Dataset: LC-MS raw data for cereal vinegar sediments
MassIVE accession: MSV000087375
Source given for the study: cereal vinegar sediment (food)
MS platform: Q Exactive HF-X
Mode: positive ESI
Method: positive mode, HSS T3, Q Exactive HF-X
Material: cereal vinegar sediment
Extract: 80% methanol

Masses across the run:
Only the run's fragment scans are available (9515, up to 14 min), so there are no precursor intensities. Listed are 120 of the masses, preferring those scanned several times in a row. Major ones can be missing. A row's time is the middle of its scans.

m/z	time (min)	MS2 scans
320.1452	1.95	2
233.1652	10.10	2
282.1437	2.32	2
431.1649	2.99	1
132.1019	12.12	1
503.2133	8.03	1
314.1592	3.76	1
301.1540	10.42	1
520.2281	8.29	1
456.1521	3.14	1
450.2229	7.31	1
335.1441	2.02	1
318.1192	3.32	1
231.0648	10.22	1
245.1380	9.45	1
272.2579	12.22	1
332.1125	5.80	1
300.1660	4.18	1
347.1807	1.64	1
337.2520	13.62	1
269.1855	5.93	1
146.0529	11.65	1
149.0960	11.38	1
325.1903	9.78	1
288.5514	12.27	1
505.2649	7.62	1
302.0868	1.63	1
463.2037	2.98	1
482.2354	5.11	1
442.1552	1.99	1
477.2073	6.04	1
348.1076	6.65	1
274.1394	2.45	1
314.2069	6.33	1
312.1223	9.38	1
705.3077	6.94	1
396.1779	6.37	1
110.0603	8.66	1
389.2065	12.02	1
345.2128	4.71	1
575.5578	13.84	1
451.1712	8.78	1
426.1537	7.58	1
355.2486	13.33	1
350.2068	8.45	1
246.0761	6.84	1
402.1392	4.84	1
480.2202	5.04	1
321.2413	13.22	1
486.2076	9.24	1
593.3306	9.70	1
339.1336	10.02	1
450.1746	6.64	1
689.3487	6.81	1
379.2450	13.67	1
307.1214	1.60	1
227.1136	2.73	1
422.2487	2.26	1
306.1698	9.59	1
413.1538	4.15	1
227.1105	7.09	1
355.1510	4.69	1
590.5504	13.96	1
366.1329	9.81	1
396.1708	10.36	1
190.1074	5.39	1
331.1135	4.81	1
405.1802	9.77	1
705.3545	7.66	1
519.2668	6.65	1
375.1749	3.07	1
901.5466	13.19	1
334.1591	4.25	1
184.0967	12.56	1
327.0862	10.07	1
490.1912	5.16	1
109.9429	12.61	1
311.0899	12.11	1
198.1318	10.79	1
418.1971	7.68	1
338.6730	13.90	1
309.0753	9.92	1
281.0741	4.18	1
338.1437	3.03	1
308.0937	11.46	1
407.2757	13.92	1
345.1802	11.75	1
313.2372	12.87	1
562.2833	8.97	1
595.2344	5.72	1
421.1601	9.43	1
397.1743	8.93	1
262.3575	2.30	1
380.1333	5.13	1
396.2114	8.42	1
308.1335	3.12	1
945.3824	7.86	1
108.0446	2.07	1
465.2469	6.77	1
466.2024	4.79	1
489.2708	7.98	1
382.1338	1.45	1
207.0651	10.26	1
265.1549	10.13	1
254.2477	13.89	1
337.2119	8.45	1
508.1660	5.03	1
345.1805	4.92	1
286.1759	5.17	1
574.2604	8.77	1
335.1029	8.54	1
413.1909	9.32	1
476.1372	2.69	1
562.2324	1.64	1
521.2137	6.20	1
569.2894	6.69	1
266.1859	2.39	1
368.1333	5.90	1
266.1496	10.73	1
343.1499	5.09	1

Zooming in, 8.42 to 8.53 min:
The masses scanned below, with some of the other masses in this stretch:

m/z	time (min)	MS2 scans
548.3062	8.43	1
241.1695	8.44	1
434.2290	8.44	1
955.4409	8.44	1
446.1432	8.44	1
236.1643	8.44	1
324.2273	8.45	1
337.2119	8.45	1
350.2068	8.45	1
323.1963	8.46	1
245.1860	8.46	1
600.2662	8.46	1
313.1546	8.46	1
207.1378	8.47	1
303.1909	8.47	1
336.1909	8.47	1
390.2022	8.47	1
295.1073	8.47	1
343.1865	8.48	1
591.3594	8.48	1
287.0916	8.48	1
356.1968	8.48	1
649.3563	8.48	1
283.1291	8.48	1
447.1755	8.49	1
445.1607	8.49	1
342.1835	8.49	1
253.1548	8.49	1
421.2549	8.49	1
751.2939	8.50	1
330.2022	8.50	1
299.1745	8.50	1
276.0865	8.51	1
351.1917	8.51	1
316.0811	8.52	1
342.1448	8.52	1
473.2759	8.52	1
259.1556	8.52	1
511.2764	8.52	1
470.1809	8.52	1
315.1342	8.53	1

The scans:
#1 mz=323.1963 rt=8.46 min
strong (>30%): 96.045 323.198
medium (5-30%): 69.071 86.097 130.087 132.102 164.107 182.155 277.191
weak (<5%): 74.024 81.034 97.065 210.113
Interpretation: Fragments: 164.107 C10H14NO+, 132.102 C6H14NO2+, 96.045 C5H6NO+, 86.097 C5H12N+. Composition C17H27N2O4+; not identified further. Class: Carboxylic acids and derivatives.

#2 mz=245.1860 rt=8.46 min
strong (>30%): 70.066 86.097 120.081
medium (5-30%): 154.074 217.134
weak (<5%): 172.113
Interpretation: Fragment formulas: 120.081 C8H10N+, 86.097 C5H12N+, 70.066 C4H8N+. C12H25N2O3+; most likely C12H24N2O3 as [M+H]+. No structure assigned. Class: Carboxylic acids and derivatives.
Possible structures for C12H24N2O3 [M+H]+ (probability):
  Isoleucylisoleucine, CCC(C)C(N)C(=O)NC(C(=O)O)C(C)CC 8%
  H-Leu-Ile-OH, CCC(C)C(NC(=O)C(N)CC(C)C)C(=O)O 6%
  Leucylleucine, CC(C)CC(N)C(=O)NC(CC(C)C)C(=O)O 5%
  H-Ile-Leu-OH, CCC(C)C(N)C(=O)NC(CC(C)C)C(=O)O 4%
  not listed 77%

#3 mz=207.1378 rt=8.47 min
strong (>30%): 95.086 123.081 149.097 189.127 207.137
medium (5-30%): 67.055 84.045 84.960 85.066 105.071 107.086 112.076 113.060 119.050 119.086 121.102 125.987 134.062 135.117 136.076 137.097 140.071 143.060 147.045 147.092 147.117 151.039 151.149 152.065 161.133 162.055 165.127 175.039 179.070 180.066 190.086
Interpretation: Assigned ions: 123.081 C8H11O+, 95.086 C7H11+. Composition C13H19O2+; not identified further.

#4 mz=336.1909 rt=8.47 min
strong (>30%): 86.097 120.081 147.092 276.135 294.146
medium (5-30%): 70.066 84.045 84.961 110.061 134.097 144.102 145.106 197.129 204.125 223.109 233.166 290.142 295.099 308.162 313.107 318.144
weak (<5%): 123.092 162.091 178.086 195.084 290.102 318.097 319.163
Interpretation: Ranked ion formulas (unconfirmed): C17H26N3O4+, score 0.63. If right, neutral C17H25N3O4, [M+H]+. Under C17H26N3O4+: fragment formulas: 294.146 C14H20N3O4+, 276.135 C14H18N3O3+, 204.125 C9H18NO4+, 147.092 C9H11N2+, 120.081 C8H10N+, 86.097 C5H12N+. Mass differences fit C2H4 to 308.162, C3H6 to 294.146.

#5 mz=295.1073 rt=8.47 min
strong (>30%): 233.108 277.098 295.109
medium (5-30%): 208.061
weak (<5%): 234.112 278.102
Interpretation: C17H15N2O3+ fits the precursor's mass; [M+H]+ of C17H14N2O3. Structure not assigned.

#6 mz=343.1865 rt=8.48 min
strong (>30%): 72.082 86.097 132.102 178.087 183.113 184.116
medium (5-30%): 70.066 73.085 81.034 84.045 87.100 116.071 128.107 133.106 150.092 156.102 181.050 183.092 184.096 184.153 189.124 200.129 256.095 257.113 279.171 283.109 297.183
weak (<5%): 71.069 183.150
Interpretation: C16H27N2O6+; most likely C16H26N2O6 as [M+H]+. No structure assigned.

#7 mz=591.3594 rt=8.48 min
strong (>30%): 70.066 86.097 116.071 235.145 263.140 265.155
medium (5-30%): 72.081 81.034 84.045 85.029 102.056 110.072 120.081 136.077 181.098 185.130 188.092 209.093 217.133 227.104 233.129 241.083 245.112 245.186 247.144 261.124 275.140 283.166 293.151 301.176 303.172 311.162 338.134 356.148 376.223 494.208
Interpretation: By mass alone: 116.071 C5H10NO2+, 102.056 C4H8NO2+, 86.097 C5H12N+, 84.045 C4H6NO+, 70.066 C4H8N+.

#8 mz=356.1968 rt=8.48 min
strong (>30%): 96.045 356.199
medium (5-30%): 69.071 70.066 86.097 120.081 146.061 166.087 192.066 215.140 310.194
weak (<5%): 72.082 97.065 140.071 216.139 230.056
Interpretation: C20H26N3O3+; most likely C20H25N3O3 as [M+H]+. No structure assigned. Class: Carboxylic acids and derivatives.

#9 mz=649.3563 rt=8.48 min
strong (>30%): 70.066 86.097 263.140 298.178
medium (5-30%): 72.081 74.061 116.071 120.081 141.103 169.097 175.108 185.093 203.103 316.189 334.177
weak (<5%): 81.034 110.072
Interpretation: Fragment formulas: 263.140 C14H19N2O3+, 70.066 C4H8N+. Composition C31H49N6O9+; not identified further. Class: Polypeptides.

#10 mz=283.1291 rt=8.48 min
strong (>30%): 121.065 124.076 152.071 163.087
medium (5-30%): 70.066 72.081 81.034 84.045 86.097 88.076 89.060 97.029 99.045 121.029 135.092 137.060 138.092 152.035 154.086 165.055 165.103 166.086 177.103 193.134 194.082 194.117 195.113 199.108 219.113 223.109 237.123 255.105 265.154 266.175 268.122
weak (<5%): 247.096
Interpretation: Assigned ions: 163.087 C9H11N2O+, 124.076 C7H10NO+. C13H19N2O5+; most likely C13H18N2O5 as [M+H]+. No structure assigned.

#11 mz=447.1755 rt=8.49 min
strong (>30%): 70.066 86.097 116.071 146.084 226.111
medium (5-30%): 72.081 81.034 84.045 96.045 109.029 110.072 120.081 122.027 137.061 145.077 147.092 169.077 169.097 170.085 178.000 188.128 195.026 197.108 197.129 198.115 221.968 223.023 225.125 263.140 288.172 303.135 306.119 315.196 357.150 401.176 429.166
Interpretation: Mass differences fit H2O to 429.166. By mass alone: 120.081 C8H10N+, 116.071 C5H10NO2+, 86.097 C5H12N+, 72.081 C4H10N+, 70.066 C4H8N+.

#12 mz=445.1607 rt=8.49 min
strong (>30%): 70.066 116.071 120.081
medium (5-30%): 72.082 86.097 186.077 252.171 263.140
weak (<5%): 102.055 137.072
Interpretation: By mass alone: 120.081 C8H10N+, 116.071 C5H10NO2+, 86.097 C5H12N+, 70.066 C4H8N+.

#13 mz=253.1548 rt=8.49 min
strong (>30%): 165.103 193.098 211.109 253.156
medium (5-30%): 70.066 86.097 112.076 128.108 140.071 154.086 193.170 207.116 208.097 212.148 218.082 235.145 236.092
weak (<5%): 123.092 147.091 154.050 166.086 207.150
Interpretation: Composition C13H21N2O3+; not identified further.

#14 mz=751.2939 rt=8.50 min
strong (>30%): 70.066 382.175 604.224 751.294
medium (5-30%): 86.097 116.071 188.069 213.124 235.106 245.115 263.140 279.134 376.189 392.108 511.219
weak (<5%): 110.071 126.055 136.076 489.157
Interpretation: By mass alone: 116.071 C5H10NO2+, 86.097 C5H12N+, 70.066 C4H8N+.

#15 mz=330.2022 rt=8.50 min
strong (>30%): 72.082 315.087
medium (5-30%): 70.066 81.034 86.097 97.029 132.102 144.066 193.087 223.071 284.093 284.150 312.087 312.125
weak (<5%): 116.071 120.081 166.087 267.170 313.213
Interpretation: Ion formula probably C15H28N3O5+. Another ion of the same compound would help confirm this.

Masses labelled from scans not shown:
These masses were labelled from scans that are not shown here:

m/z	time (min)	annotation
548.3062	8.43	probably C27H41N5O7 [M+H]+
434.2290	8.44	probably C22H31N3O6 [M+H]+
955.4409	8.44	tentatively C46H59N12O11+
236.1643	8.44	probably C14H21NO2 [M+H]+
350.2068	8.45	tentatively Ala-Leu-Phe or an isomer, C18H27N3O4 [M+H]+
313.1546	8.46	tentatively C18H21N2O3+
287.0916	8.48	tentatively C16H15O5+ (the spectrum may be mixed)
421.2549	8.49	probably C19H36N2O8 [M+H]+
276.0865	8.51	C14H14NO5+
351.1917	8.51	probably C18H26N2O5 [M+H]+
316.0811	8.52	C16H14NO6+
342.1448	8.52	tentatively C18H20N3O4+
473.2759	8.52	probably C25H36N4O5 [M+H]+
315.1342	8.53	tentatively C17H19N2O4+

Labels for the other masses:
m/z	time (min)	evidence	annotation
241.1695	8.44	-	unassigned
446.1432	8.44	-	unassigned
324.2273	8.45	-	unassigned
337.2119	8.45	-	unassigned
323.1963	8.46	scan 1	C17H27N2O4+
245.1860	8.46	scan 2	probably C12H24N2O3 [M+H]+
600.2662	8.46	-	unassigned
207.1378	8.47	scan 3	C13H19O2+
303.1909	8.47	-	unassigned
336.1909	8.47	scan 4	unassigned
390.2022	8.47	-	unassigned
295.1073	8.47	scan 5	probably C17H14N2O3 [M+H]+
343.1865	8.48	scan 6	probably C16H26N2O6 [M+H]+
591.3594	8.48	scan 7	unassigned
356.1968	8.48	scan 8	probably C20H25N3O3 [M+H]+
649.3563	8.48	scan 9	C31H49N6O9+
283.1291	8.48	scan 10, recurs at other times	probably C13H18N2O5 [M+H]+ (perhaps background, or a peak's tail)
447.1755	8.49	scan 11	unassigned
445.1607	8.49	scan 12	unassigned
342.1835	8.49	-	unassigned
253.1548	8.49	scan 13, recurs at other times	C13H21N2O3+ (perhaps background, or a peak's tail)
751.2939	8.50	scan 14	unassigned
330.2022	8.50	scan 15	tentatively C15H28N3O5+
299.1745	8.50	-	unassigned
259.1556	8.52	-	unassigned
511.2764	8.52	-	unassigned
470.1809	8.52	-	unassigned